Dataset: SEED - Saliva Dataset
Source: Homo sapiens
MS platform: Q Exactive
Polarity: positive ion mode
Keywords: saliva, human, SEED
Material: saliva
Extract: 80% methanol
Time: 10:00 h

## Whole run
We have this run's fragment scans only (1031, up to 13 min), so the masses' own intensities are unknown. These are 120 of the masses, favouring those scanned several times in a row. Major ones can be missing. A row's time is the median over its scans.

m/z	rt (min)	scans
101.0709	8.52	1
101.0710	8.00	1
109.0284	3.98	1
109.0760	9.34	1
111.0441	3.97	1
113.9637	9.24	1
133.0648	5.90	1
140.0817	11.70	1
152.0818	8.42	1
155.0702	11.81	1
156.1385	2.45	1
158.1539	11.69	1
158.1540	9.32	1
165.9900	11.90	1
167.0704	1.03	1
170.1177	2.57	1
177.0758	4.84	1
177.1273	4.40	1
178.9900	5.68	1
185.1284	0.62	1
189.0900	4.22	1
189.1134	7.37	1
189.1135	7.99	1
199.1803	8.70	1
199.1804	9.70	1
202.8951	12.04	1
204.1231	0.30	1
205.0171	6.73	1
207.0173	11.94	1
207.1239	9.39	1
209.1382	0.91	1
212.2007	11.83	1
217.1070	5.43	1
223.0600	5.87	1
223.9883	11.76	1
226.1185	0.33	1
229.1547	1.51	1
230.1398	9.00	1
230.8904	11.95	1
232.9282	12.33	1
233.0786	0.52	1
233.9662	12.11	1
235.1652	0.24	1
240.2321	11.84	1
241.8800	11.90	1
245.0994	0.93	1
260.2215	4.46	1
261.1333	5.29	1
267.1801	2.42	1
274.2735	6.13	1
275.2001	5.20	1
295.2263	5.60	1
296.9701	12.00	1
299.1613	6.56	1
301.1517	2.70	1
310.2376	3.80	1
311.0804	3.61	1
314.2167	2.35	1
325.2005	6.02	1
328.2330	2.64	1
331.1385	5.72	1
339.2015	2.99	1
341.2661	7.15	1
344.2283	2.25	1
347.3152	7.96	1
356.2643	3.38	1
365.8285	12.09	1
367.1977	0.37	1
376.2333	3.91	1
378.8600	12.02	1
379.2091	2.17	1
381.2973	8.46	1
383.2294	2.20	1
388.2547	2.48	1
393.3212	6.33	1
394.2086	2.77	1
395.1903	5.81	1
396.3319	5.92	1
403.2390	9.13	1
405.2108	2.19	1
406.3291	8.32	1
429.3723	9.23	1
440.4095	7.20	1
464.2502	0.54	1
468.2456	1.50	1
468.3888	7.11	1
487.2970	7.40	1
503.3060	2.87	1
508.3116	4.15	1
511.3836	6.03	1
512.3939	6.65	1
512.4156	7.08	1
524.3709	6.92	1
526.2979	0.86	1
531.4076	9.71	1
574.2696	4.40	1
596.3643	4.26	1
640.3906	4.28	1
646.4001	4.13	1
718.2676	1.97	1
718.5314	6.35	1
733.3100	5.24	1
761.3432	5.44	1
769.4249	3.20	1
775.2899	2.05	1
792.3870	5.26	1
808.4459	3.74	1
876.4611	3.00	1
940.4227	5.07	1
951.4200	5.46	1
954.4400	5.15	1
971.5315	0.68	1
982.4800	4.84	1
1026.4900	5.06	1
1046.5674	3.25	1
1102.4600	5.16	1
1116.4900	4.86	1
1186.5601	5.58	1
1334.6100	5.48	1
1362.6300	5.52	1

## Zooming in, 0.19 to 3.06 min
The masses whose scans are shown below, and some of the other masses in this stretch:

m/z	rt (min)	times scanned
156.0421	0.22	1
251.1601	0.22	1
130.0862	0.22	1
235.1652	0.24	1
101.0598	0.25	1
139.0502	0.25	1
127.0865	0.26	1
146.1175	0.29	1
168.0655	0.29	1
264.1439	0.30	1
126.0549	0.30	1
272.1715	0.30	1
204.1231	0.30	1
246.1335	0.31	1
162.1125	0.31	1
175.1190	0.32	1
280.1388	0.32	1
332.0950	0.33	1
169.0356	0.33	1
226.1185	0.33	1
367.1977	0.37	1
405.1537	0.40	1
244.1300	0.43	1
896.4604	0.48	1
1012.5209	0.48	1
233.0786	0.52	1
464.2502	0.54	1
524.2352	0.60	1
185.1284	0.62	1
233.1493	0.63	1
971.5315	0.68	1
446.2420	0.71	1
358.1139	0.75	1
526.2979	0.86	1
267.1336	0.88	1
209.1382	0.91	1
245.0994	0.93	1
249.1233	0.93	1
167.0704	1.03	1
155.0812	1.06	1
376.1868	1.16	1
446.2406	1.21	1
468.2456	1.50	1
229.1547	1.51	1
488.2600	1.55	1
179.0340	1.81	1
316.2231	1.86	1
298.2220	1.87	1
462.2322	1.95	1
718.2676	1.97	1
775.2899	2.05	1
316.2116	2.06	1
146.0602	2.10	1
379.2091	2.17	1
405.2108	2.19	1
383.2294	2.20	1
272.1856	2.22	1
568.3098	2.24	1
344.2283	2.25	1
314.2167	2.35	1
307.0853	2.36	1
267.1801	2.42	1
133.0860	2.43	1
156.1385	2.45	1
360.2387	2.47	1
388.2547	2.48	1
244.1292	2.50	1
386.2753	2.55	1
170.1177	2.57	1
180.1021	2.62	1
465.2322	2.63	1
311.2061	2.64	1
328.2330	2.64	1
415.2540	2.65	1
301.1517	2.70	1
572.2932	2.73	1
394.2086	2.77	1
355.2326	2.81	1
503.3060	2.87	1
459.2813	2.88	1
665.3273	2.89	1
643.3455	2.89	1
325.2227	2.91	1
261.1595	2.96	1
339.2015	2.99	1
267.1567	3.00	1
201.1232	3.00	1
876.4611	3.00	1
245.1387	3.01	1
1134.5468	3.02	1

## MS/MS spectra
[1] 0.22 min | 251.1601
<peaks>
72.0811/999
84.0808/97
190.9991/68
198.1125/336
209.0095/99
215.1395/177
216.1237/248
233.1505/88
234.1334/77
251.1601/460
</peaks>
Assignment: C10H23N2O5+; most likely C10H22N2O5 as [M+H]+. No structure assigned.
Candidates for C10H22N2O5 [M+H]+, with the chance of each: 0.05 NCCCCNCC(=O)C(O)C(O)C(O)CO (in silico); 0.04 NCCCCNC1C(O)OC(CO)C(O)C1O (in silico); 0.04 NCCCCNCC1(O)OC(CO)C(O)C1O (in silico); 0.03 NCCCCNC(C=O)C(O)C(O)C(O)CO (in silico); 0.84 none of these
Fragment ions: 251.1601 C10H23N2O5+ precursor; 234.1334 C10H20NO5+ (loss of NH3); 233.1505 C10H21N2O4+ (loss of H2O); 216.1237 C10H18NO4+ (loss of H2O + NH3); 215.1395 C10H19N2O3+ (loss of 2 H2O); 198.1125 C10H16NO3+ (loss of 2 H2O + NH3); 84.0808 C5H10N+ (loss of C5H13NO5); 72.0811 C4H10N+ (loss of C6H13NO5)

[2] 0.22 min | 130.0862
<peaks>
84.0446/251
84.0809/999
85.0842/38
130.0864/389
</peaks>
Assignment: C6H12NO2+; most likely C6H11NO2 as [M+H]+. No structure assigned.
Candidates for C6H11NO2 [M+H]+, with the chance of each: 0.35 Pipecolic acid, O=C(O)C1CCCCN1; 0.65 none of these
Fragment ions: 130.0864 C6H12NO2+ precursor; 84.0809 C5H10N+ (loss of CH2O2); 84.0446 C4H6NO+ (loss of C2H6O)

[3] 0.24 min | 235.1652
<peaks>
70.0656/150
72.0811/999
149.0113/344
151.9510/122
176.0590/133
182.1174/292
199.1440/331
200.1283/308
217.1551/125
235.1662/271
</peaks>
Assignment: C10H23N2O4+; most likely C10H22N2O4 as [M+H]+. No structure assigned.
Candidates for C10H22N2O4 [M+H]+, with the chance of each: 0.06 CC(O)C(O)C(O)C(=O)CNCCCCN (in silico); 0.06 CC1OC(O)C(NCCCCN)C(O)C1O (in silico); 0.03 CC1OC(NCCCCN)C(O)C(O)C1O (in silico); 0.85 none of these
Fragment ions: 235.1662 C10H23N2O4+ precursor; 217.1551 C10H21N2O3+ (loss of H2O); 200.1283 C10H18NO3+ (loss of H2O + NH3); 199.1440 C10H19N2O2+ (loss of 2 H2O); 182.1174 C10H16NO2+ (loss of 2 H2O + NH3); 72.0811 C4H10N+ (loss of C6H13NO4); 70.0656 C4H8N+ (loss of C6H15NO4)

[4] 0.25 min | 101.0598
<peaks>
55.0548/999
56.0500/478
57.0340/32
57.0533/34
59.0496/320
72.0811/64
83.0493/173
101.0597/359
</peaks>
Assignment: C5H9O2+; most likely C5H8O2 as [M+H]+. No structure assigned.
Candidates for C5H8O2 [M+H]+, with the chance of each: 0.25 5-valerolactone, O=C1CCCCO1; 0.05 4-pentenoic acid, C=CCCC(=O)O; 0.05 Gamma-Valerolactone, CC1CCC(=O)O1; 0.03 Glutaraldehyde, O=CCCCC=O; 0.62 none of these
Fragment ions: 101.0597 C5H9O2+ precursor; 83.0493 C5H7O+ (loss of H2O); 59.0496 C3H7O+ (loss of C2H2O); 55.0548 C4H7+ (loss of CH2O2)

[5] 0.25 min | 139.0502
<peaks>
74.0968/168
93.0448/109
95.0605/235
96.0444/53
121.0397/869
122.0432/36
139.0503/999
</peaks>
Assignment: Putatively Urocanic acid (C6H6N2O2, [M+H]+): O=C(O)C=Cc1cnc[nH]1.
Fragment ions: 139.0503 C6H7N2O2+ precursor; 121.0397 C6H5N2O+ (loss of H2O); 95.0605 C5H7N2+ (loss of CO2); 93.0448 C5H5N2+ (loss of CH2O2)

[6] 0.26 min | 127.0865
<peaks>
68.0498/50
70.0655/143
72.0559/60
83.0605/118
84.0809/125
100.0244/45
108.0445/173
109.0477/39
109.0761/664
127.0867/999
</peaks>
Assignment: C6H11N2O+; most likely C6H10N2O as [M+H]+. No structure assigned.
Fragment ions: 127.0867 C6H11N2O+ precursor; 109.0761 C6H9N2+ (loss of H2O); 84.0809 C5H10N+ (loss of HNCO); 83.0605 C4H7N2+ (loss of C2H4O); 70.0655 C4H8N+ (loss of C2H3NO); 68.0498 C4H6N+ (loss of C2H5NO)

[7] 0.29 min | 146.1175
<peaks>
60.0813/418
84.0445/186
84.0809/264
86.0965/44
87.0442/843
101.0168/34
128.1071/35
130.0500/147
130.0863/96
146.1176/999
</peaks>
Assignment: Composition C7H16NO2+; not identified further.
Fragment ions: 146.1176 C7H16NO2+ precursor; 130.0863 C6H12NO2+ (loss of CH4); 128.1071 C7H14NO+ (loss of H2O); 87.0442 C4H7O2+ (loss of C3H9N); 86.0965 C5H12N+ (loss of C2H4O2); 84.0809 C5H10N+ (loss of C2H6O2); 84.0445 C4H6NO+; 60.0813 C3H10N+ (loss of C4H6O2)

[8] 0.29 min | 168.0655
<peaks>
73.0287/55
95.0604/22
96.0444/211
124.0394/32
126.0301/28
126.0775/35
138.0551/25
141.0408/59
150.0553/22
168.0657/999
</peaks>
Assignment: Composition C8H10NO3+; not identified further.
Fragment ions: 168.0657 C8H10NO3+ precursor; 150.0553 C8H8NO2+ (loss of H2O); 138.0551 C7H8NO2+ (loss of CH2O); 124.0394 C6H6NO2+ (loss of C2H4O); 96.0444 C5H6NO+ (loss of C3H4O2); 73.0287 C3H5O2+ (loss of C5H5NO)

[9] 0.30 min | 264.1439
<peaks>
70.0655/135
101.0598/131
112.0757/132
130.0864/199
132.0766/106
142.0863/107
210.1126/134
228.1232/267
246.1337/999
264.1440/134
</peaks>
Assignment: Level 3: related to the [M+H]+ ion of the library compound, CC(CO)NC(C=O)C(O)C(O)C(O)CO, with +C2H2 (+26.0157 Da). That gives C11H21NO6 ([M+H]+). Treat the relationship as a lead only.
Fragment ions: 264.1440 C11H22NO6+ precursor; 246.1337 C11H20NO5+ (loss of H2O); 228.1232 C11H18NO4+ (loss of 2 H2O); 210.1126 C11H16NO3+ (loss of 3 H2O); 142.0863 C7H12NO2+ (loss of C4H10O4); 130.0864 C6H12NO2+ (loss of C5H10O4); 112.0757 C6H10NO+ (loss of C5H12O5)

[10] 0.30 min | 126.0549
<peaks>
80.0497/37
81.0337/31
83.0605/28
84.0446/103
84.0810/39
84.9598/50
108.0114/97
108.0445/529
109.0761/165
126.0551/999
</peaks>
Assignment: C6H8NO2+; most likely C6H7NO2 as [M+H]+. No structure assigned.
Candidates for C6H7NO2 [M+H]+, with the chance of each: 0.08 4-Aminocatechol, Nc1ccc(O)c(O)c1; 0.04 4-iminocyclohexa-1,5-diene-1,3-diol, N=C1C=CC(O)=CC1O; 0.88 none of these
Fragment ions: 126.0551 C6H8NO2+ precursor; 108.0445 C6H6NO+ (loss of H2O); 84.0446 C4H6NO+ (loss of C2H2O); 81.0337 C5H5O+ (loss of CH3NO); 80.0497 C5H6N+ (loss of CH2O2)

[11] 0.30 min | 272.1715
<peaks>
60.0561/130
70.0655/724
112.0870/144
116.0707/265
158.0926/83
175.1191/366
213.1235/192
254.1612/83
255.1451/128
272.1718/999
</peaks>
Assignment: C11H22N5O3+; most likely C11H21N5O3 as [M+H]+. No structure assigned. Likely class: Carboxylic acids and derivatives.
Candidates for C11H21N5O3 [M+H]+, with the chance of each: 0.40 NC(N)=NCCCC(N)C(=O)N1CCCC1C(=O)O; 0.07 Prolylarginine, N=C(N)NCCCC(NC(=O)C1CCCN1)C(=O)O; 0.53 none of these
Fragment ions: 272.1718 C11H22N5O3+ precursor; 255.1451 C11H19N4O3+ (loss of NH3); 254.1612 C11H20N5O2+ (loss of H2O); 213.1235 C10H17N2O3+ (loss of CH5N3); 175.1191 C6H15N4O2+ (loss of C5H7NO); 158.0926 C6H12N3O2+ (loss of C5H10N2O); 116.0707 C5H10NO2+ (loss of C6H12N4O); 112.0870 C5H10N3+ (loss of C6H12N2O3); 70.0655 C4H8N+

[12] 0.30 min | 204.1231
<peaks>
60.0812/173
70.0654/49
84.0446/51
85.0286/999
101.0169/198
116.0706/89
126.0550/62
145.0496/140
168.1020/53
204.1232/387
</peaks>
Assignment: Composition C9H18NO4+; not identified further.
Fragment ions: 204.1232 C9H18NO4+ precursor; 168.1020 C9H14NO2+ (loss of 2 H2O); 145.0496 C6H9O4+ (loss of C3H9N); 126.0550 C6H8NO2+; 116.0706 C5H10NO2+ (loss of C4H8O2); 85.0286 C4H5O2+ (loss of C5H13NO2); 84.0446 C4H6NO+ (loss of C5H12O3); 70.0654 C4H8N+ (loss of C5H10O4); 60.0812 C3H10N+ (loss of C6H8O4)

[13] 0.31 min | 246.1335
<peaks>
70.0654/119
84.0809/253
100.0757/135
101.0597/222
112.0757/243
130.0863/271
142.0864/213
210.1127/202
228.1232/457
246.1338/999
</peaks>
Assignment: Elutes with scan 9, and together they fit one molecule, C11H21NO6, as [M+H]+ there and [M+H-H2O]+ here. That would make the ion C11H20NO5+.
Fragment ions: 246.1338 C11H20NO5+ precursor; 228.1232 C11H18NO4+ (loss of H2O); 210.1127 C11H16NO3+ (loss of 2 H2O); 142.0864 C7H12NO2+ (loss of C4H8O3); 130.0863 C6H12NO2+ (loss of C5H8O3); 112.0757 C6H10NO+ (loss of C5H10O4); 101.0597 C5H9O2+ (loss of C6H11NO3); 100.0757 C5H10NO+ (loss of C6H10O4); 84.0809 C5H10N+ (loss of C6H10O5); 70.0654 C4H8N+ (loss of C7H12O5)

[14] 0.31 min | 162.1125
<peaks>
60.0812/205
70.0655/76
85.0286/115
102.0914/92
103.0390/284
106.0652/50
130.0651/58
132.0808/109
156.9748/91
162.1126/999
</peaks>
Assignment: Composition C7H16NO3+; not identified further.
Fragment ions: 162.1126 C7H16NO3+ precursor; 103.0390 C4H7O3+ (loss of C3H9N); 102.0914 C5H12NO+ (loss of C2H4O2); 85.0286 C4H5O2+; 70.0655 C4H8N+ (loss of C3H8O3); 60.0812 C3H10N+ (loss of C4H6O3)

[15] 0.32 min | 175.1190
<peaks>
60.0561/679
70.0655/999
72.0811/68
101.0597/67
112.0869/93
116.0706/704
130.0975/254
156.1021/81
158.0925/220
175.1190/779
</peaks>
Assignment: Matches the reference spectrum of Arginine. Formula C6H14N4O2, ion [M+H]+, structure N=C(N)NCCCC(N)C(=O)O.
Fragment ions: 175.1190 C6H15N4O2+ precursor; 158.0925 C6H12N3O2+ (loss of NH3); 130.0975 C5H12N3O+ (loss of CH3NO); 116.0706 C5H10NO2+ (piece *CCCC(N)C(=O)O); 112.0869 C5H10N3+ (loss of CH5NO2); 72.0811 C4H10N+ (loss of C2H5N3O2); 70.0655 C4H8N+ (loss of C2H7N3O2)

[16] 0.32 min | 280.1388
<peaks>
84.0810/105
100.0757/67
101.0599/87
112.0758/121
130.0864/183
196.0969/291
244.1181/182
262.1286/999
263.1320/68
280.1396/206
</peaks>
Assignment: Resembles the [M+H]+ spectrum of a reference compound (CC(CO)NC(C=O)C(O)C(O)C(O)CO, m/z 238.1285); the precursor differs by +C2H2O. Ion C11H22NO7+, neutral C11H21NO7. The formula is firmer than the structure.
Fragment ions: 280.1396 C11H22NO7+ precursor; 262.1286 C11H20NO6+ (loss of H2O); 244.1181 C11H18NO5+ (loss of 2 H2O); 196.0969 C10H14NO3+; 130.0864 C6H12NO2+ (loss of C5H10O5); 112.0758 C6H10NO+ (loss of C5H12O6); 100.0757 C5H10NO+ (loss of C6H12O6); 84.0810 C5H10N+ (loss of C6H12O7)

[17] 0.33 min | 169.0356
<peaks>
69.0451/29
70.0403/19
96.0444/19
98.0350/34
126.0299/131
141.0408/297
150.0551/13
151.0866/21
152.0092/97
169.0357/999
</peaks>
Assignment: Putatively Uric acid (C5H4N4O3, [M+H]+): O=c1[nH]c(=O)c2[nH]c(=O)[nH]c2[nH]1.
Fragment ions: 169.0357 C5H5N4O3+ precursor; 141.0408 C4H5N4O2+ (loss of CO); 126.0299 C4H4N3O2+ (loss of HNCO); 98.0350 C3H4N3O+ (loss of C2HNO2)

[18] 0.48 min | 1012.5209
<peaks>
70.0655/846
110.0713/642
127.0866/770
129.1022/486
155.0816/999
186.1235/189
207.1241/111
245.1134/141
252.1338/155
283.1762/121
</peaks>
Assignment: Composition C46H70N13O13+; not identified further.
Fragment ions: 252.1338 C12H18N3O3+; 245.1134 C10H17N2O5+; 207.1241 C10H15N4O+; 186.1235 C8H16N3O2+; 155.0816 C7H11N2O2+; 129.1022 C6H13N2O+; 127.0866 C6H11N2O+; 110.0713 C5H8N3+; 70.0655 C4H8N+

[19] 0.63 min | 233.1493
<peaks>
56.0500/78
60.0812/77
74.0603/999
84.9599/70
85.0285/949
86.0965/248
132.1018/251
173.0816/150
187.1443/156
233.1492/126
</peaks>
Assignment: C10H21N2O4+; most likely C10H20N2O4 as [M+H]+. No structure assigned.
Fragment ions: 233.1492 C10H21N2O4+ precursor; 187.1443 C9H19N2O2+ (loss of CH2O2); 173.0816 C8H13O4+ (loss of C2H8N2); 132.1018 C6H14NO2+ (loss of C4H7NO2); 86.0965 C5H12N+ (loss of C5H9NO4); 85.0285 C4H5O2+ (loss of C6H16N2O2); 74.0603 C3H8NO+ (loss of C7H13NO3); 60.0812 C3H10N+ (loss of C7H11NO4); 56.0500 C3H6N+ (loss of C7H15NO4)

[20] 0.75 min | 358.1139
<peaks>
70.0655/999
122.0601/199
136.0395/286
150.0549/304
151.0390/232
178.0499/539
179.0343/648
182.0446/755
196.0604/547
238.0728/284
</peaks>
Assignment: Composition C15H20NO9+; not identified further.
Fragment ions: 196.0604 C9H10NO4+ (loss of C6H10O5); 182.0446 C8H8NO4+ (loss of C7H12O5); 179.0343 C9H7O4+ (loss of C6H13NO5); 178.0499 C9H8NO3+ (loss of C6H12O6); 151.0390 C8H7O3+; 150.0549 C8H8NO2+; 136.0395 C7H6NO2+; 122.0601 C7H8NO+; 70.0655 C4H8N+

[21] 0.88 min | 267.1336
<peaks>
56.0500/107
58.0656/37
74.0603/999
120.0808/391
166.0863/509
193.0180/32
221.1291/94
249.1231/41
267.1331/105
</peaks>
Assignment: C13H18N2O4, seen as [M+H]+. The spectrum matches H-Thr-Phe-OH, CC(O)C(N)C(=O)NC(Cc1ccccc1)C(=O)O (MSI level 2).
Fragment ions: 267.1331 C13H19N2O4+ precursor; 249.1231 C13H17N2O3+ (loss of H2O); 221.1291 C12H17N2O2+ (loss of CH2O2); 166.0863 C9H12NO2+ (piece *NC(Cc1ccccc1)C(=O)O); 120.0808 C8H10N+ phenylalanine immonium; 74.0603 C3H8NO+ (loss of C10H11NO3); 58.0656 C3H8N+; 56.0500 C3H6N+

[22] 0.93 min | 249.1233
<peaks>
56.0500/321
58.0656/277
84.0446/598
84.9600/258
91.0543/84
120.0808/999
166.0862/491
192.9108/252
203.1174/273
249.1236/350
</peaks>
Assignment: Appears at about the same time as scan 21, and the two masses fit one molecule, C13H18N2O4, as [M+H]+ there and [M+H-H2O]+ here. That would make the ion C13H17N2O3+.
Fragment ions: 249.1236 C13H17N2O3+ precursor; 203.1174 C12H15N2O+ (loss of CH2O2); 166.0862 C9H12NO2+ (loss of C4H5NO); 120.0808 C8H10N+ (loss of C5H7NO3); 91.0543 C7H7+ (loss of C6H10N2O3); 84.0446 C4H6NO+ (loss of C9H11NO2); 58.0656 C3H8N+ (loss of C10H9NO3); 56.0500 C3H6N+ (loss of C10H11NO3)

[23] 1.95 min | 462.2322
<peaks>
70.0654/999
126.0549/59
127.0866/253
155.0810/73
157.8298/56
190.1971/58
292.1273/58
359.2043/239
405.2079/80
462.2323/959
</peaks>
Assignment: C20H33N5NaO6+; most likely C20H33N5O6 as [M+Na]+. No structure assigned. This ion alone may not settle the call.
Fragment ions: 462.2323 C20H33N5NaO6+ precursor; 359.2043 C17H28N4NaO3+ (loss of C3H5NO3); 292.1273 C12H19N3NaO4+ (loss of C8H14N2O2); 155.0810 C7H11N2O2+; 127.0866 C6H11N2O+; 126.0549 C6H8NO2+; 70.0654 C4H8N+

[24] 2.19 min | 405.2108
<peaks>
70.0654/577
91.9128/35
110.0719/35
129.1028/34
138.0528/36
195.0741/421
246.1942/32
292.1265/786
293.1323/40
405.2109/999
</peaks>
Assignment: C18H30N4NaO5+; most likely C18H30N4O5 as [M+Na]+. No structure assigned. Likely class: Polypeptides.
Candidates for C18H30N4O5 [M+Na]+, with the chance of each: 0.09 CC(C)CC(NC(=O)C1CCCN1C(=O)C1CCCN1C(=O)CN)C(=O)O (in silico); 0.07 CCC(C)C(NC(=O)C1CCCN1C(=O)C1CCCN1C(=O)CN)C(=O)O (in silico); 0.84 none of these
Fragment ions: 405.2109 C18H30N4NaO5+ precursor; 292.1265 C12H19N3NaO4+ (loss of C6H11NO); 246.1942 C13H25N3Na+ (loss of C5H5NO5); 195.0741 C7H12N2NaO3+; 138.0528 C5H9NNaO2+; 129.1028 C6H13N2O+; 110.0719 C5H8N3+; 70.0654 C4H8N+

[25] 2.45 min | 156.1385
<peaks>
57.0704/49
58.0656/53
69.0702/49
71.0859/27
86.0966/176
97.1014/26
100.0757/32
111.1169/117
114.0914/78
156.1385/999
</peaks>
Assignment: Composition C9H18NO+; not identified further.
Fragment ions: 156.1385 C9H18NO+ precursor; 114.0914 C6H12NO+ (loss of C3H6); 111.1169 C8H15+ (loss of CH3NO); 100.0757 C5H10NO+ (loss of C4H8); 97.1014 C7H13+ (loss of C2H5NO); 86.0966 C5H12N+ (loss of C4H6O); 71.0859 C5H11+ (loss of C4H7NO); 69.0702 C5H9+ (loss of C4H9NO); 58.0656 C3H8N+ (loss of C6H10O); 57.0704 C4H9+ (loss of C5H9NO)

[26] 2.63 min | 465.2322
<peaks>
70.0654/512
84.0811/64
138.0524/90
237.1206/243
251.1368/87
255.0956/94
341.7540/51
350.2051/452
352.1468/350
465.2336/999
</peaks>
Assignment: C20H34N4NaO7+; most likely C20H34N4O7 as [M+Na]+. No structure assigned.
Candidates for C20H34N4O7 [M+Na]+, with the chance of each: 0.07 CCC(C)C(NC(=O)C1CCCN1C(=O)C(NC(=O)C(N)CC(=O)O)C(C)C)C(=O)O (in silico); 0.05 CC(C)CC(NC(=O)C1CCCN1C(=O)C(NC(=O)C(N)CC(=O)O)C(C)C)C(=O)O (in silico); 0.88 none of these
Fragment ions: 465.2336 C20H34N4NaO7+ precursor; 352.1468 C14H23N3NaO6+ (loss of C6H11NO); 350.2051 C16H29N3NaO4+ (loss of C4H5NO3); 255.0956 C9H16N2NaO5+; 251.1368 C11H20N2NaO3+; 237.1206 C10H18N2NaO3+; 138.0524 C5H9NNaO2+; 84.0811 C5H10N+; 70.0654 C4H8N+

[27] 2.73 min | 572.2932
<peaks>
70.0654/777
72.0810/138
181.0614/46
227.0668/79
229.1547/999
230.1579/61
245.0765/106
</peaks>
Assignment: Composition C25H42N5O10+; not identified further.
Fragment ions: 245.0765 C9H13N2O6+; 229.1547 C11H21N2O3+; 227.0668 C9H11N2O5+; 181.0614 C8H9N2O3+; 72.0810 C4H10N+; 70.0654 C4H8N+

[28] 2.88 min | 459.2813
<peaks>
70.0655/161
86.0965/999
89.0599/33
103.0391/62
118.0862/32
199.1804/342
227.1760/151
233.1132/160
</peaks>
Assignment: Composition C21H39N4O7+; not identified further. Possibly formed in the source.
Fragment ions: 233.1132 C9H17N2O5+; 227.1760 C12H23N2O2+; 199.1804 C11H23N2O+; 103.0391 C4H7O3+; 86.0965 C5H12N+; 70.0655 C4H8N+

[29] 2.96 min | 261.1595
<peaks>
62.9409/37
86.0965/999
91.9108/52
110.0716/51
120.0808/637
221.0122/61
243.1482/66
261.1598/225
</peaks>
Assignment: Composition C15H21N2O2+; not identified further.
Candidates, with the chance of each: 0.14 3-benzyl-6-butylpiperazine-2,5-dione, CCCCC1NC(=O)C(Cc2ccccc2)NC1=O as [M+H]+; 0.04 3-benzyl-1-methyl-6-propan-2-ylpiperazine-2,5-dione, CC(C)C1C(=O)NC(Cc2ccccc2)C(=O)N1C as [M+H]+; 0.04 H-Phe-Leu-OH, CC(C)CC(NC(=O)C(N)Cc1ccccc1)C(=O)O as [M+H-H2O]+; 0.78 none of these
Fragment ions: 261.1598 C15H21N2O2+ precursor; 243.1482 C15H19N2O+ (loss of H2O); 120.0808 C8H10N+ (loss of C7H11NO2); 86.0965 C5H12N+ (loss of C10H9NO2)

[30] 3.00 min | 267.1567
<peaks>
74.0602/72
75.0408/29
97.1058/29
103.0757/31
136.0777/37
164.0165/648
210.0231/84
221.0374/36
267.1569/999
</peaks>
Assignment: Composition C13H24NaO4+; not identified further. This ion alone may not settle the call.

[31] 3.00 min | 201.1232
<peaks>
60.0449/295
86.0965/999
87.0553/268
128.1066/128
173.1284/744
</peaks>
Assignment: Composition C9H17N2O3+; not identified further.
Fragment ions: 173.1284 C8H17N2O2+ (loss of CO); 128.1066 C7H14NO+ (loss of C2H3NO2); 87.0553 C3H7N2O+ (loss of C6H10O2); 86.0965 C5H12N+ (loss of C4H5NO3); 60.0449 C2H6NO+ (loss of C7H11NO2)

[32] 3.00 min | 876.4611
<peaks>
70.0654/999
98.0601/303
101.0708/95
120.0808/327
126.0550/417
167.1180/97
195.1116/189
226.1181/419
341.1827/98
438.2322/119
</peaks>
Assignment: Best ion formula, uncertain: C44H62N9O10+.
Fragment ions: 226.1181 C10H16N3O3+; 195.1116 C8H13N5O+•; 167.1180 C9H15N2O+; 126.0550 C6H8NO2+; 120.0808 C8H10N+; 101.0708 C4H9N2O+; 98.0601 C5H8NO+; 70.0654 C4H8N+

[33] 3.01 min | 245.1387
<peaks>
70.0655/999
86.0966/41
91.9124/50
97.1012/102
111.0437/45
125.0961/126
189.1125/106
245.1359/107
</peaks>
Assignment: Small ions: 125.0961 C8H13O+, 97.1012 C7H13+, 70.0655 C4H8N+.

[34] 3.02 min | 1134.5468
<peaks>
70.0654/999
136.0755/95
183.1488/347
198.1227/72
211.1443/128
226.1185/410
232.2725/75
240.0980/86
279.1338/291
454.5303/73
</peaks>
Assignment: Best ion formula, uncertain: C54H76N11O16+.
Fragment ions: 279.1338 C14H19N2O4+; 240.0980 C10H14N3O4+; 226.1185 C10H16N3O3+; 211.1443 C11H19N2O2+; 183.1488 C10H19N2O+; 136.0755 C8H10NO+; 70.0654 C4H8N+

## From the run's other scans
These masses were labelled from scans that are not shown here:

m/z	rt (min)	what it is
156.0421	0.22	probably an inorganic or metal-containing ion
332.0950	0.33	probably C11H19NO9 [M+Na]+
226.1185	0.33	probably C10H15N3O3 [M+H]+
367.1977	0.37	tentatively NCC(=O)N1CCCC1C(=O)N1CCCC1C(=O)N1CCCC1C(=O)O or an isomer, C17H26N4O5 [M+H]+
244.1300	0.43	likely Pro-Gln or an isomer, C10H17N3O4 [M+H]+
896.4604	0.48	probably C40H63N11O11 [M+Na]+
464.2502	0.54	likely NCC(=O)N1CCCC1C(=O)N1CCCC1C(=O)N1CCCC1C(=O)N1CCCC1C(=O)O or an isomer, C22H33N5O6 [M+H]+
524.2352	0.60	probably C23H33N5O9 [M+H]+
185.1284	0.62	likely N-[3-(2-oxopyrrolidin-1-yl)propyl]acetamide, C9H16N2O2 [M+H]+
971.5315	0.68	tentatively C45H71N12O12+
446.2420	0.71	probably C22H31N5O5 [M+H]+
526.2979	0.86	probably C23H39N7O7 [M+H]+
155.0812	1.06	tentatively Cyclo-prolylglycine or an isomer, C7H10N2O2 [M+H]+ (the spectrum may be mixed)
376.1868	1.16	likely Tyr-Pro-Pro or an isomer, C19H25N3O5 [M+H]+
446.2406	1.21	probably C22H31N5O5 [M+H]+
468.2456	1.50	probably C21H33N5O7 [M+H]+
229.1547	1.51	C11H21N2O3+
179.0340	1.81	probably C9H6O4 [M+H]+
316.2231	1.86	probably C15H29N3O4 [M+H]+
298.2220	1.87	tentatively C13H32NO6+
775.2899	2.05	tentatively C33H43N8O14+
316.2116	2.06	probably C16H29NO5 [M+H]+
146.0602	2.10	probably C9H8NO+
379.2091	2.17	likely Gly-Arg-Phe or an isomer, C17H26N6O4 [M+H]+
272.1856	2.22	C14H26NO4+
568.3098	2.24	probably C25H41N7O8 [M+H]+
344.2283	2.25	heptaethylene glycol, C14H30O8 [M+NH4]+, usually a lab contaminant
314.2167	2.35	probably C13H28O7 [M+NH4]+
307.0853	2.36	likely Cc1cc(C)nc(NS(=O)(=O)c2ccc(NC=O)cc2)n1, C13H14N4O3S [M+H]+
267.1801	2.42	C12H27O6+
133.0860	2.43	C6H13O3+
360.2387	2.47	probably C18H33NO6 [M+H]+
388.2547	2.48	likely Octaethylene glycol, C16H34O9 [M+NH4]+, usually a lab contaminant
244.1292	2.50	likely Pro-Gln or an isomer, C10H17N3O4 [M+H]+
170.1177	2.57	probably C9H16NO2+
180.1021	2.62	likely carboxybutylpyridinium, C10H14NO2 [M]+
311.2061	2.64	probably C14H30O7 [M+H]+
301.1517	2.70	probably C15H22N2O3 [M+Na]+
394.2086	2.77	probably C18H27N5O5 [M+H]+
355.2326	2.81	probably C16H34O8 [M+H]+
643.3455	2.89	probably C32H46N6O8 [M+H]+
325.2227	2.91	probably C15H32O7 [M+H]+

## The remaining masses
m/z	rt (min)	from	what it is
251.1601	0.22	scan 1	probably C10H22N2O5 [M+H]+
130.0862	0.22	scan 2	probably C6H11NO2 [M+H]+
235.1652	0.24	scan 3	probably C10H22N2O4 [M+H]+
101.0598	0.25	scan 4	probably C5H8O2 [M+H]+
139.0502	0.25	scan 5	putatively Urocanic acid, C6H6N2O2 [M+H]+
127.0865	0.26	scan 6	probably C6H10N2O [M+H]+
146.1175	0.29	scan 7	C7H16NO2+
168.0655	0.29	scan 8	C8H10NO3+
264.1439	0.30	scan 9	probably C11H21NO6 [M+H]+
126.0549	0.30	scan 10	probably C6H7NO2 [M+H]+
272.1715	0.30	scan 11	probably C11H21N5O3 [M+H]+
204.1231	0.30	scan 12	C9H18NO4+
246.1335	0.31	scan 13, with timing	probably [M+H-H2O]+ of the molecule that gives 264.1439 (C11H21NO6)
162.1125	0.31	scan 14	C7H16NO3+
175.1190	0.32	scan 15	putatively Arginine, C6H14N4O2 [M+H]+
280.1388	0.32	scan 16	probably C11H21NO7 [M+H]+
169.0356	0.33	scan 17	putatively Uric acid, C5H4N4O3 [M+H]+
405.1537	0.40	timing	probably [M+K]+ of the molecule that gives 367.1977 (tentatively NCC(=O)N1CCCC1C(=O)N1CCCC1C(=O)N1CCCC1C(=O)O or an isomer)
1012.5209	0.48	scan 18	C46H70N13O13+
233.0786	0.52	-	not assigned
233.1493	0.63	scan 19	probably C10H20N2O4 [M+H]+
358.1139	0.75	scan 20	C15H20NO9+
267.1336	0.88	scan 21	putatively H-Thr-Phe-OH, C13H18N2O4 [M+H]+
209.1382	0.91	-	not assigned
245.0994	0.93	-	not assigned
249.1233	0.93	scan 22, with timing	probably [M+H-H2O]+ of the molecule that gives 267.1336 (putatively H-Thr-Phe-OH)
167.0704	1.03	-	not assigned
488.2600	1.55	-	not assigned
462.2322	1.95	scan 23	probably C20H33N5O6 [M+Na]+
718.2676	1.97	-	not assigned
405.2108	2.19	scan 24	probably C18H30N4O5 [M+Na]+
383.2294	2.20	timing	probably [M+H]+ of the molecule that gives 405.2108 (C18H30N4O5)
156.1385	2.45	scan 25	C9H18NO+
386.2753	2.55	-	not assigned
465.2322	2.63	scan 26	probably C20H34N4O7 [M+Na]+
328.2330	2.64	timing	probably [M+NH4]+ of the molecule that gives 311.2061 (C14H30O7)
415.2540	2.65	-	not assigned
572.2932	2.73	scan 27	C25H42N5O10+
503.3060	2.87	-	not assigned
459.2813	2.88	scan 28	C21H39N4O7+
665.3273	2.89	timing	probably [M+Na]+ of the molecule that gives 643.3455 (C32H46N6O8)
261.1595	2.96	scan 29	C15H21N2O2+
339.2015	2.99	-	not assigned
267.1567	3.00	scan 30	probably C13H24NaO4+
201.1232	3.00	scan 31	C9H17N2O3+
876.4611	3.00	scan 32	tentatively C44H62N9O10+
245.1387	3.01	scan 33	not assigned
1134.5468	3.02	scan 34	tentatively C54H76N11O16+

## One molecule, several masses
- At 0.30 min, 2 masses probably come from one molecule, C11H21NO6: 264.1439 [M+H]+ and 246.1335 [M+H-H2O]+.
- At 0.37 min, 2 masses probably come from one molecule, tentatively NCC(=O)N1CCCC1C(=O)N1CCCC1C(=O)N1CCCC1C(=O)O or an isomer (C17H26N4O5): 367.1977 [M+H]+ and 405.1537 [M+K]+.
- At 0.88 min, 2 masses probably come from one molecule, putatively H-Thr-Phe-OH (C13H18N2O4): 267.1336 [M+H]+ and 249.1233 [M+H-H2O]+.
- At 2.19 min, 2 masses probably come from one molecule, C18H30N4O5: 405.2108 [M+Na]+ and 383.2294 [M+H]+.
- At 2.64 min, 2 masses probably come from one molecule, C14H30O7: 311.2061 [M+H]+ and 328.2330 [M+NH4]+.
- At 2.89 min, 2 masses probably come from one molecule, C32H46N6O8: 643.3455 [M+H]+ and 665.3273 [M+Na]+.